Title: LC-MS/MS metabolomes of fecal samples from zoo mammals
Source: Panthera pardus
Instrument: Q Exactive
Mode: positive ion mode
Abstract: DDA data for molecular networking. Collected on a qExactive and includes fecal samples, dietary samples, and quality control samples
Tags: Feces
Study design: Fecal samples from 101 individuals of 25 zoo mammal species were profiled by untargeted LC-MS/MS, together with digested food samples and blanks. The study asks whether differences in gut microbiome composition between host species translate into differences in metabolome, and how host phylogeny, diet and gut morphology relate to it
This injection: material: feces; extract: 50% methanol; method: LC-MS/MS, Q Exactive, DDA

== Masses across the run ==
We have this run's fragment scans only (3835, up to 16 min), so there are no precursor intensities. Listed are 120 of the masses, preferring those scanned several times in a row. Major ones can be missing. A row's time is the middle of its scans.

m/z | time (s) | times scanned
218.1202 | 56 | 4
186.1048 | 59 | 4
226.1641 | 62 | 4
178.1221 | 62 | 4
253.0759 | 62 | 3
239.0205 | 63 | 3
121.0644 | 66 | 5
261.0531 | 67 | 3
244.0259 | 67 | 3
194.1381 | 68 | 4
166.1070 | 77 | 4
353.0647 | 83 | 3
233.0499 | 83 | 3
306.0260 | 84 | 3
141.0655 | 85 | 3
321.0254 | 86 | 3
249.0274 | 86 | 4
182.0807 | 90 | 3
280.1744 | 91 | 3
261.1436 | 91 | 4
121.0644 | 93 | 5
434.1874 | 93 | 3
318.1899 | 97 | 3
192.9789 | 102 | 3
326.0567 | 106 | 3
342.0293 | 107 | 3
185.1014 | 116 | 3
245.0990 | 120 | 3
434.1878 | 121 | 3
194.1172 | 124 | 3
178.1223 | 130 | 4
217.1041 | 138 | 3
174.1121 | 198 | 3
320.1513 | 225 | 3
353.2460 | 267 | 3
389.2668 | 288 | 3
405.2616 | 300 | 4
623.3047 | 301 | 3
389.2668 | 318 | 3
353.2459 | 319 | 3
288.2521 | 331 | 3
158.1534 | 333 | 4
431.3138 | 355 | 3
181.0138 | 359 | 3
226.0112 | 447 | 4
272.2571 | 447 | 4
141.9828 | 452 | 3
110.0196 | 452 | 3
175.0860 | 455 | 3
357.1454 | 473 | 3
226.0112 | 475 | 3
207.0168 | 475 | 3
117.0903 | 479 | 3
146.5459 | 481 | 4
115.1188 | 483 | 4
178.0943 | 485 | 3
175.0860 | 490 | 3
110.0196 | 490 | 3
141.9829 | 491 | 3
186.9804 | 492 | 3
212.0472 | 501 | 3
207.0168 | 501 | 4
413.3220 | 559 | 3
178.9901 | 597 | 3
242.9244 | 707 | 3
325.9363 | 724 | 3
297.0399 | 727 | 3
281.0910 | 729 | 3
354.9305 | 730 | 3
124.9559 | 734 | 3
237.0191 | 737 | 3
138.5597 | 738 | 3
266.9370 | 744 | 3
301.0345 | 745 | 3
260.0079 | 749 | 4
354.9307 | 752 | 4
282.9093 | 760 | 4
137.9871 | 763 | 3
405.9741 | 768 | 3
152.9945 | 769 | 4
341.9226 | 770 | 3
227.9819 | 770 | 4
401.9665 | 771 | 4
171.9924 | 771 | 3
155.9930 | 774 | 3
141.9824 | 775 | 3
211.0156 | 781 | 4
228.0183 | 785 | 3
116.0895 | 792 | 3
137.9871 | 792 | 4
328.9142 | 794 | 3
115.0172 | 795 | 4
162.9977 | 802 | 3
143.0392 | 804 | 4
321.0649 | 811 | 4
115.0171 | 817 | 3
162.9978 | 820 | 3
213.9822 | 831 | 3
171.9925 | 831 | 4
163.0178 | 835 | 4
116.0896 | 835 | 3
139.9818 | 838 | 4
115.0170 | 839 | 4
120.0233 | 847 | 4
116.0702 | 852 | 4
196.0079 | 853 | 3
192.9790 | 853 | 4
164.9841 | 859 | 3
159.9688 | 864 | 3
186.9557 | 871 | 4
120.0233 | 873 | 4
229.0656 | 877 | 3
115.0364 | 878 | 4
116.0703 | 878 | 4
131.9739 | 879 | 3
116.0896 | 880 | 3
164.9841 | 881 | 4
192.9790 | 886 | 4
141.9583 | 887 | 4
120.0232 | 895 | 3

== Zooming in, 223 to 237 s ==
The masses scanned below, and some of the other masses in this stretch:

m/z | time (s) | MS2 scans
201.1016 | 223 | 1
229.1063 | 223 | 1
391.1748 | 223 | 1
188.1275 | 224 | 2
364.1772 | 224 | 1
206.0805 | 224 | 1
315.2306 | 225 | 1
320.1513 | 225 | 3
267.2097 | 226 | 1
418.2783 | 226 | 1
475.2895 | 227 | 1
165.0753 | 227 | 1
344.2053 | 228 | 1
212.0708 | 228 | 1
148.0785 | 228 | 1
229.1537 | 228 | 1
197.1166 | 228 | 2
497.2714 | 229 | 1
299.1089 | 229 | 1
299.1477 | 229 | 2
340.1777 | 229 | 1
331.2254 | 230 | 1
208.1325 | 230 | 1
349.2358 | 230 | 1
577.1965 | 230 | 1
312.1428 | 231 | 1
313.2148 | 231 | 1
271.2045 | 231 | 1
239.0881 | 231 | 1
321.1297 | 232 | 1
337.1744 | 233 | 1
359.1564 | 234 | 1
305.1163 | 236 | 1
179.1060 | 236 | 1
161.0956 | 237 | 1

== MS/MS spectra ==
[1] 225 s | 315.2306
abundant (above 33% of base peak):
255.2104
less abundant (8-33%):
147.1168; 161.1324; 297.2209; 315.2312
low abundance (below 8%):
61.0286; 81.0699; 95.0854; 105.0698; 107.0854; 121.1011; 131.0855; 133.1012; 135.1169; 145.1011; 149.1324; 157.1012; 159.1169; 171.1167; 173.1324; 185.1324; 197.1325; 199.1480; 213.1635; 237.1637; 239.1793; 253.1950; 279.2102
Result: The ion is C21H31O2+. Likely class: Steroids and steroid derivatives.
Peak assignments: 145.1011 C11H13+ | 147.1168 C11H15+ | 159.1169 C12H15+ | 161.1324 C12H17+ | 173.1324 C13H17+ | 255.2104 C19H27+ (C2H4O2 lost) | 279.2102 C21H27+ (2 H2O lost) | 297.2209 C21H29O+ (H2O lost) | 315.2312 C21H31O2+ precursor

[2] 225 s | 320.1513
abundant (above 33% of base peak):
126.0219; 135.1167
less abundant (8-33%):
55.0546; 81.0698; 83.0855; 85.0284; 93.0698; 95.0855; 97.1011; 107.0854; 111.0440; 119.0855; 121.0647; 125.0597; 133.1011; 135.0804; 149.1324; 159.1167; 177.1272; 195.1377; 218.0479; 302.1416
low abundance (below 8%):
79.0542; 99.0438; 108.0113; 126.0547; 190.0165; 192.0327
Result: The ion is C14H26NO5S+.
Peak assignments: 55.0546 C4H7+ | 79.0542 C6H7+ | 81.0698 C6H9+ | 83.0855 C6H11+ | 85.0284 C4H5O2+ | 93.0698 C7H9+ | 95.0855 C7H11+ | 97.1011 C7H13+ | 99.0438 C5H7O2+ | 107.0854 C8H11+ | 108.0113 C2H6NO2S+ | 111.0440 C6H7O2+ | 119.0855 C9H11+ | 121.0647 C8H9O+ | 125.0597 C7H9O2+ | 126.0219 C2H8NO3S+ | 126.0547 C6H8NO2+ | 133.1011 C10H13+ | 135.0804 C9H11O+ | 135.1167 C10H15+ | 149.1324 C11H17+ | 159.1167 C12H15+ | 177.1272 C12H17O+ | 190.0165 C6H8NO4S+ | 192.0327 C6H10NO4S+ | 195.1377 C12H19O2+ | 218.0479 C8H12NO4S+ | 302.1416 C14H24NO4S+ (H2O lost)

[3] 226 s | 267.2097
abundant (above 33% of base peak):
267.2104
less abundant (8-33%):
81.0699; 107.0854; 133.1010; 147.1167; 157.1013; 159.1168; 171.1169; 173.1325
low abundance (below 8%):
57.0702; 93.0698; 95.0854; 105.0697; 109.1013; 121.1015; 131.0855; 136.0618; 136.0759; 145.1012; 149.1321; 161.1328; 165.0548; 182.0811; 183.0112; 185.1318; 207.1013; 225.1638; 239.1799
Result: The ion is C20H27+.
Peak assignments: 57.0702 C4H9+ | 81.0699 C6H9+ | 93.0698 C7H9+ | 95.0854 C7H11+ | 105.0697 C8H9+ | 107.0854 C8H11+ | 109.1013 C8H13+ | 121.1015 C9H13+ | 131.0855 C10H11+ | 133.1010 C10H13+ | 145.1012 C11H13+ | 147.1167 C11H15+ | 149.1321 C11H17+ | 157.1013 C12H13+ | 159.1168 C12H15+ | 161.1328 C12H17+ | 171.1169 C13H15+ (C7H12 lost) | 173.1325 C13H17+ (C7H10 lost) | 185.1318 C14H17+ (C6H10 lost) | 225.1638 C17H21+ (C3H6 lost) | 239.1799 C18H23+ (C2H4 lost) | 267.2104 C20H27+ precursor

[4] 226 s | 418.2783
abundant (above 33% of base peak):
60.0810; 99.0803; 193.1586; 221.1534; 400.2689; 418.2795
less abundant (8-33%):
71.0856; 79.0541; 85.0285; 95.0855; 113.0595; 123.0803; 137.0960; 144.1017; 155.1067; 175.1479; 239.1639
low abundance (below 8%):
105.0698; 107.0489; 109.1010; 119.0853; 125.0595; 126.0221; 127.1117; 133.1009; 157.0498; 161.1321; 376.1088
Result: Likely formula C21H39NO7 ([M+H]+, ion C21H40NO7+). Likely class: Fatty Acyls.
Peak assignments: 60.0810 C3H10N+ | 71.0856 C5H11+ | 79.0541 C6H7+ | 85.0285 C4H5O2+ | 95.0855 C7H11+ | 99.0803 C6H11O+ | 109.1010 C8H13+ | 113.0595 C6H9O2+ | 119.0853 C9H11+ | 123.0803 C8H11O+ | 125.0595 C7H9O2+ | 137.0960 C9H13O+ | 144.1017 C7H14NO2+ | 155.1067 C9H15O2+ | 161.1321 C12H17+ | 175.1479 C13H19+ | 193.1586 C13H21O+ | 221.1534 C14H21O2+ | 239.1639 C14H23O3+ | 400.2689 C21H38NO6+ (H2O lost) | 418.2795 C21H40NO7+ precursor

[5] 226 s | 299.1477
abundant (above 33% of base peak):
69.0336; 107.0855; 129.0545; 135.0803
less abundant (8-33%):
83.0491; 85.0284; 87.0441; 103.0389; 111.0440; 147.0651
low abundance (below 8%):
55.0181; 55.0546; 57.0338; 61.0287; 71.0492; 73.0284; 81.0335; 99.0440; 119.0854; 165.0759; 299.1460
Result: Likely formula C15H22O6 ([M+H]+, ion C15H23O6+).
Candidates for C15H22O6 [M+H]+, with the chance of each: Cc1ccc(C2OCC(O)C(C(O)C(O)CO)O2)cc1C: 14% | Cc1ccc(C2OC(CO)C(O)C(C(O)CO)O2)cc1C: 11% | Cc1ccc(C2OCC(O)C(C(O)C(O)CO)O2)c(C)c1: 5% | not listed: 70%
Peak assignments: 57.0338 C3H5O+ | 61.0287 C2H5O2+ | 69.0336 C4H5O+ | 71.0492 C4H7O+ | 83.0491 C5H7O+ | 85.0284 C4H5O2+ | 87.0441 C4H7O2+ | 99.0440 C5H7O2+ | 103.0389 C4H7O3+ | 107.0855 C8H11+ | 111.0440 C6H7O2+ | 119.0854 C9H11+ | 129.0545 C6H9O3+ | 135.0803 C9H11O+ | 147.0651 C6H11O4+ | 165.0759 C6H13O5+ | 299.1460 C15H23O6+ precursor

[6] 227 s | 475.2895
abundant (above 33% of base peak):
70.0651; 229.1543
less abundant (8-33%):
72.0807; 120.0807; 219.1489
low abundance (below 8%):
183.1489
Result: The ion is C25H39N4O5+. Likely class: Polypeptides.
Peak assignments: 70.0651 C4H8N+ | 72.0807 C4H10N+ | 120.0807 C8H10N+ | 219.1489 C13H19N2O+ | 229.1543 C11H21N2O3+

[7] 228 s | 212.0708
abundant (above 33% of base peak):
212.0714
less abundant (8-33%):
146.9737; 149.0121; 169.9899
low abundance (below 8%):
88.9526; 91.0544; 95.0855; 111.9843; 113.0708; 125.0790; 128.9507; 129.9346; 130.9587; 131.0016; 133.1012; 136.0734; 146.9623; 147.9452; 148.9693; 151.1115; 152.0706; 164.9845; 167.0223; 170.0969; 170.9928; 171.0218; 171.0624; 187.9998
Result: By mass alone: 133.1012 C10H13+, 91.0544 C7H7+.

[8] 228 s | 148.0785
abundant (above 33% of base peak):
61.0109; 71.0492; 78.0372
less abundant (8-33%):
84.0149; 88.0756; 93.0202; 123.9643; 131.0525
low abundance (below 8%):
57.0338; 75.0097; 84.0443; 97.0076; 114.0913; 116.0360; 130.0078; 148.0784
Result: Likely formula C6H13NOS ([M+H]+, ion C6H14NOS+).
Candidates for C6H13NOS [M+H]+, with the chance of each: N-(2-sulfanylethyl)butanamide, CCCC(=O)NCCS: 48% | N-(1-sulfanylethyl)butanamide, CCCC(=O)NC(C)S: 3% | not listed: 49%
Peak assignments: 61.0109 C2H5S+ (C4H9NO lost) | 71.0492 C4H7O+ (C2H7NS lost) | 78.0372 C2H8NS+ (C4H6O lost) | 88.0756 C4H10NO+ (C2H4S lost) | 114.0913 C6H12NO+ (H2S lost) | 131.0525 C6H11OS+ (NH3 lost) | 148.0784 C6H14NOS+ precursor

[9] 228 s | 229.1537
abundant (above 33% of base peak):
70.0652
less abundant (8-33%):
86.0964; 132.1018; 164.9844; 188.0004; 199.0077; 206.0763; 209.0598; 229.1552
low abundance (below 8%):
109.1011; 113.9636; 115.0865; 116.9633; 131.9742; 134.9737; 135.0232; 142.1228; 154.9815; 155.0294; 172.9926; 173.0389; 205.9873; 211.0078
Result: Likely formula C11H20N2O3 ([M+H]+, ion C11H21N2O3+). Likely class: Carboxylic acids and derivatives.
Candidates for C11H20N2O3 [M+H]+, with the chance of each: Pro-ile, CCC(C)C(NC(=O)C1CCCN1)C(=O)O: 21% | not listed: 79%
Peak assignments: 70.0652 C4H8N+ | 86.0964 C5H12N+ | 115.0865 C5H11N2O+ | 132.1018 C6H14NO2+ (C5H7NO lost) | 142.1228 C8H16NO+ (C3H5NO2 lost) | 229.1552 C11H21N2O3+ precursor

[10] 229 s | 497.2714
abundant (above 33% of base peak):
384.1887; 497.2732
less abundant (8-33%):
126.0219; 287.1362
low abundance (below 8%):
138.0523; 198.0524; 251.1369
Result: Likely formula C25H38N4O5 ([M+Na]+, ion C25H38N4NaO5+).
Candidates for C25H38N4O5 [M+Na]+, with the chance of each: CC(C)CC(NC(=O)C1CCCN1C(=O)C(Cc1ccccc1)NC(=O)C(N)C(C)C)C(=O)O (in silico): 9% | CCC(C)C(NC(=O)C1CCCN1C(=O)C(Cc1ccccc1)NC(=O)C(N)C(C)C)C(=O)O (in silico): 6% | not listed: 85%
Peak assignments: 138.0523 C5H9NNaO2+ | 287.1362 C14H20N2NaO3+ | 384.1887 C19H27N3NaO4+ | 497.2732 C25H38N4NaO5+ precursor

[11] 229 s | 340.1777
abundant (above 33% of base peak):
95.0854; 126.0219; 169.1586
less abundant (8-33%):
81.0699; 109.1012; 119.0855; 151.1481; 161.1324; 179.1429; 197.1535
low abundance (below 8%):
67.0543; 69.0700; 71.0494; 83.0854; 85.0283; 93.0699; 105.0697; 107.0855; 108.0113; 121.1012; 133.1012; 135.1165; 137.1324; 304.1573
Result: Likely formula C14H29NO6S ([M+H]+, ion C14H30NO6S+). Likely class: Fatty Acyls.
Peak assignments: 67.0543 C5H7+ | 81.0699 C6H9+ | 85.0283 C4H5O2+ | 95.0854 C7H11+ | 105.0697 C8H9+ | 109.1012 C8H13+ | 119.0855 C9H11+ | 121.1012 C9H13+ | 126.0219 C2H8NO3S+ | 133.1012 C10H13+ | 135.1165 C10H15+ | 137.1324 C10H17+ | 151.1481 C11H19+ | 161.1324 C12H17+ | 169.1586 C11H21O+ | 179.1429 C12H19O+ | 197.1535 C12H21O2+ | 304.1573 C14H26NO4S+ (2 H2O lost)

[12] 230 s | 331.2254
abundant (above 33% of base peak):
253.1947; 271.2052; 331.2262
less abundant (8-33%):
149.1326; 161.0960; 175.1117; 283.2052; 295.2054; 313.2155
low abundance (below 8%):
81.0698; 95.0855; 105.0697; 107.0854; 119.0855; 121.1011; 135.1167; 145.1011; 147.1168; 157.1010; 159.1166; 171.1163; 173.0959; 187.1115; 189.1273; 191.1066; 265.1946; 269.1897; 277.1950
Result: The ion is C21H31O3+.
Peak assignments: 81.0698 C6H9+ | 95.0855 C7H11+ | 105.0697 C8H9+ | 107.0854 C8H11+ | 119.0855 C9H11+ | 121.1011 C9H13+ | 135.1167 C10H15+ | 145.1011 C11H13+ | 147.1168 C11H15+ | 149.1326 C11H17+ | 157.1010 C12H13+ | 159.1166 C12H15+ | 161.0960 C11H13O+ | 171.1163 C13H15+ | 173.0959 C12H13O+ | 175.1117 C12H15O+ | 187.1115 C13H15O+ | 189.1273 C13H17O+ | 191.1066 C12H15O2+ | 253.1947 C19H25+ (C2H6O3 lost) | 265.1946 C20H25+ | 269.1897 C19H25O+ (C2H6O2 lost) | 271.2052 C19H27O+ (C2H4O2 lost) | 277.1950 C21H25+ (3 H2O lost) | 283.2052 C20H27O+ (CH4O2 lost) | 295.2054 C21H27O+ (2 H2O lost) | 313.2155 C21H29O2+ (H2O lost) | 331.2262 C21H31O3+ precursor

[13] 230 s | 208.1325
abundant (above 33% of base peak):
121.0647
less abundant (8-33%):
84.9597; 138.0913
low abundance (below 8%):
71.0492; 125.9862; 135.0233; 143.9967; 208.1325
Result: The ion is C12H18NO2+. Likely class: Phenols.
Peak assignments: 121.0647 C8H9O+ (C4H9NO lost) | 138.0913 C8H12NO+ (C4H6O lost) | 208.1325 C12H18NO2+ precursor

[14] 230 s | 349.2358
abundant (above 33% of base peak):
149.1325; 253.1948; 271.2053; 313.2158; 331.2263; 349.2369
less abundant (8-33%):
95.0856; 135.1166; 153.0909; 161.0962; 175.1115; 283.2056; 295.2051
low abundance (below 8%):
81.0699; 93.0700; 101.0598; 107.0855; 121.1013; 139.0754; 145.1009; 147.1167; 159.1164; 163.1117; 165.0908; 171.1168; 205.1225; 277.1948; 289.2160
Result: The ion is C21H33O4+. Likely class: Steroids and steroid derivatives.
Peak assignments: 81.0699 C6H9+ | 93.0700 C7H9+ | 95.0856 C7H11+ | 101.0598 C5H9O2+ | 107.0855 C8H11+ | 121.1013 C9H13+ | 135.1166 C10H15+ | 139.0754 C8H11O2+ | 145.1009 C11H13+ | 147.1167 C11H15+ | 149.1325 C11H17+ | 153.0909 C9H13O2+ | 159.1164 C12H15+ | 161.0962 C11H13O+ | 163.1117 C11H15O+ | 165.0908 C10H13O2+ | 171.1168 C13H15+ | 175.1115 C12H15O+ | 205.1225 C13H17O2+ | 253.1948 C19H25+ | 271.2053 C19H27O+ (C2H6O3 lost) | 277.1948 C21H25+ | 283.2056 C20H27O+ | 289.2160 C19H29O2+ (C2H4O2 lost) | 295.2051 C21H27O+ (3 H2O lost) | 313.2158 C21H29O2+ (2 H2O lost) | 331.2263 C21H31O3+ (H2O lost) | 349.2369 C21H33O4+ precursor

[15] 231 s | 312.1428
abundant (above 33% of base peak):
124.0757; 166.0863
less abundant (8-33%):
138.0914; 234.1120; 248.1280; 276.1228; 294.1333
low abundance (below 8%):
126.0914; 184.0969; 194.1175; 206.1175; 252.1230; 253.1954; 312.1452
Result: The ion is C15H22NO6+.
Peak assignments: 124.0757 C7H10NO+ | 138.0914 C8H12NO+ | 166.0863 C9H12NO2+ | 206.1175 C12H16NO2+ | 234.1120 C13H16NO3+ (C2H6O3 lost) | 248.1280 C14H18NO3+ (CH2O2 + H2O lost) | 276.1228 C15H18NO4+ (2 H2O lost) | 294.1333 C15H20NO5+ (H2O lost) | 312.1452 C15H22NO6+ precursor

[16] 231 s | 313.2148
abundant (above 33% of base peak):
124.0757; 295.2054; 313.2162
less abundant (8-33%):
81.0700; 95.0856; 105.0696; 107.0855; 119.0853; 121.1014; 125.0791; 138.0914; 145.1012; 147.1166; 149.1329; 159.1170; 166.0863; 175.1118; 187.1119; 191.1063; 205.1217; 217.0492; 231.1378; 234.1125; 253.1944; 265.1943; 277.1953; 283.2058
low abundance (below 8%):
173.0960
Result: The ion is C21H29O2+. Likely class: Steroids and steroid derivatives.
Candidates, with the chance of each: Bezisterim, C#CC1(O)CCC2C3C(O)C=C4CC(O)CCC4(C)C3CCC21C as [M+H-H2O]+: 27% | CC=C1CCC2C(=C1C)C(=O)C1C2CC=C2CC(O)CCC21C as [M+H]+: 4% | not listed: 69%
Peak assignments: 81.0700 C6H9+ | 95.0856 C7H11+ | 105.0696 C8H9+ | 107.0855 C8H11+ | 119.0853 C9H11+ | 121.1014 C9H13+ | 145.1012 C11H13+ | 147.1166 C11H15+ | 149.1329 C11H17+ | 159.1170 C12H15+ | 173.0960 C12H13O+ | 175.1118 C12H15O+ | 187.1119 C13H15O+ | 191.1063 C12H15O2+ | 205.1217 C13H17O2+ | 231.1378 C15H19O2+ (C6H10 lost) | 253.1944 C19H25+ (C2H4O2 lost) | 265.1943 C20H25+ (CH4O2 lost) | 277.1953 C21H25+ (2 H2O lost) | 283.2058 C20H27O+ (CH2O lost) | 295.2054 C21H27O+ (H2O lost) | 313.2162 C21H29O2+ precursor

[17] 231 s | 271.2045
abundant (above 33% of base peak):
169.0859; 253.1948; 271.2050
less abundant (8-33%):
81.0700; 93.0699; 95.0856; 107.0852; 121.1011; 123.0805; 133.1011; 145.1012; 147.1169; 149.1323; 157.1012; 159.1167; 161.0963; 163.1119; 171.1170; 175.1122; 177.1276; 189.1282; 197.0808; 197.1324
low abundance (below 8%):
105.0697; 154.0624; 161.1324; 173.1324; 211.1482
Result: The ion is C19H27O+. Likely class: Steroids and steroid derivatives. Possibly formed in the source.
Peak assignments: 81.0700 C6H9+ | 93.0699 C7H9+ | 95.0856 C7H11+ | 105.0697 C8H9+ | 107.0852 C8H11+ | 121.1011 C9H13+ | 123.0805 C8H11O+ | 133.1011 C10H13+ | 145.1012 C11H13+ | 147.1169 C11H15+ | 149.1323 C11H17+ | 157.1012 C12H13+ | 159.1167 C12H15+ | 161.0963 C11H13O+ | 161.1324 C12H17+ | 163.1119 C11H15O+ | 171.1170 C13H15+ | 173.1324 C13H17+ (C6H10O lost) | 175.1122 C12H15O+ (C7H12 lost) | 177.1276 C12H17O+ (C7H10 lost) | 189.1282 C13H17O+ (C6H10 lost) | 197.1324 C15H17+ (C4H10O lost) | 211.1482 C16H19+ (C3H8O lost) | 253.1948 C19H25+ (H2O lost) | 271.2050 C19H27O+ precursor

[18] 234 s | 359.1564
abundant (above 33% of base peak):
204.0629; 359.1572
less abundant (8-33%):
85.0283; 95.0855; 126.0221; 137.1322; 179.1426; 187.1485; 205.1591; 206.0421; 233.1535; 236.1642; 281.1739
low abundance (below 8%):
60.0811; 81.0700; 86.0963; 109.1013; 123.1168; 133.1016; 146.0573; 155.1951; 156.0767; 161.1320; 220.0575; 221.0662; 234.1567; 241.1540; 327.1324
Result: Likely formula C17H24N2O5 ([M+Na]+, ion C17H24N2NaO5+). A better scan would help confirm this.
Peak assignments: 60.0811 C3H10N+ | 81.0700 C6H9+ | 85.0283 C4H5O2+ | 95.0855 C7H11+ | 109.1013 C8H13+ | 137.1322 C10H17+ | 161.1320 C12H17+ | 179.1426 C12H19O+ | 187.1485 C14H19+ | 204.0629 C9H11NNaO3+ | 205.1591 C14H21O+ | 206.0421 C8H9NNaO4+ | 233.1535 C15H21O2+ | 236.1642 C14H22NO2+ | 327.1324 C16H20N2NaO4+ (CH4O lost) | 359.1572 C17H24N2NaO5+ precursor

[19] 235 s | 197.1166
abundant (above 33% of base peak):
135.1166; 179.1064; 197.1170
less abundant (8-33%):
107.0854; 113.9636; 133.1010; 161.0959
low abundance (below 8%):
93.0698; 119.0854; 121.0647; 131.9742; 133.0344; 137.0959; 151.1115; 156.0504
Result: [M+H]+, C11H16O3, C1C(O)CC(C)(C)C2=CC(=O)OC12C, Loliolide [level 2] No standard was run, so an isomer is possible. Compound class: Organoheterocyclic compounds / Benzofurans.
Peak assignments: 93.0698 C7H9+ | 107.0854 C8H11+ (C3H6O3 lost) | 119.0854 C9H11+ (C2H6O3 lost) | 121.0647 C8H9O+ (C3H8O2 lost) | 133.1010 C10H13+ (CH2O2 + H2O lost) | 135.1166 C10H15+ (CH2O3 lost) | 137.0959 C9H13O+ (C2H4O2 lost) | 151.1115 C10H15O+ (CH2O2 lost) | 161.0959 C11H13O+ (2 H2O lost) | 179.1064 C11H15O2+ (H2O lost) | 197.1170 C11H17O3+ precursor

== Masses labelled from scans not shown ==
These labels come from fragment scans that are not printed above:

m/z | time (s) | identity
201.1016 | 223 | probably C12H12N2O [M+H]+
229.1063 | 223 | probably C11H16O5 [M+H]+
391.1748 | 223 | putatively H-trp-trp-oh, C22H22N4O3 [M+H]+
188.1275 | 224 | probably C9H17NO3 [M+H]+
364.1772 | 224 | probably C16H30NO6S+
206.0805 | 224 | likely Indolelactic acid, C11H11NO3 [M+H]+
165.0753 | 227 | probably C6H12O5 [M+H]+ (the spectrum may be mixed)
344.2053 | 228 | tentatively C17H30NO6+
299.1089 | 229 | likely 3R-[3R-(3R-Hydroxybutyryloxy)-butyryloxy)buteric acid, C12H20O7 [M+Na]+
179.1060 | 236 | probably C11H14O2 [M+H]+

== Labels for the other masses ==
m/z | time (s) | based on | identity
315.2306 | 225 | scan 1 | C21H31O2+
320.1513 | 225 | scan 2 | C14H26NO5S+
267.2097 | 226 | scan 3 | C20H27+
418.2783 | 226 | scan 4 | probably C21H39NO7 [M+H]+
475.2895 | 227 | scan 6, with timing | probably [M+H]+ of the molecule that gives 497.2714 (C25H38N4O5)
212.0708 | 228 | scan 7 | no label
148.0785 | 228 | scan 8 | probably C6H13NOS [M+H]+
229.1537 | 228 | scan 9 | probably C11H20N2O3 [M+H]+
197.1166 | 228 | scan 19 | putatively Loliolide, C11H16O3 [M+H]+
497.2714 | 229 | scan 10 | probably C25H38N4O5 [M+Na]+
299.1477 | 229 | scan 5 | probably C15H22O6 [M+H]+
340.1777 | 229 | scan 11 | probably C14H29NO6S [M+H]+
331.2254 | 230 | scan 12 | C21H31O3+
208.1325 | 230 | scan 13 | C12H18NO2+
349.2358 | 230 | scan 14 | C21H33O4+
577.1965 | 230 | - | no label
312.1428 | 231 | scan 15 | C15H22NO6+
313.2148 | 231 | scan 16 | C21H29O2+
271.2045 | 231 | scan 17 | C19H27O+
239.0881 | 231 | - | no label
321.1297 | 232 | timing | probably [M+Na]+ of the molecule that gives 299.1477 (C15H22O6)
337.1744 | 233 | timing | probably [M+H]+ of the molecule that gives 359.1564 (C17H24N2O5)
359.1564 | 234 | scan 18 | probably C17H24N2O5 [M+Na]+
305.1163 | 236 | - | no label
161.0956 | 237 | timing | probably [M+H-H2O]+ of the molecule that gives 179.1060 (C11H14O2)

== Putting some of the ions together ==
- At 229 s, 2 masses probably come from one molecule, C25H38N4O5: 497.2714 [M+Na]+ and 475.2895 [M+H]+.
- At 229 s, 2 masses probably come from one molecule, C15H22O6: 299.1477 [M+H]+ and 321.1297 [M+Na]+.
- At 234 s, 2 masses probably come from one molecule, C17H24N2O5: 359.1564 [M+Na]+ and 337.1744 [M+H]+.
- At 236 s, 2 masses probably come from one molecule, C11H14O2: 179.1060 [M+H]+ and 161.0956 [M+H-H2O]+.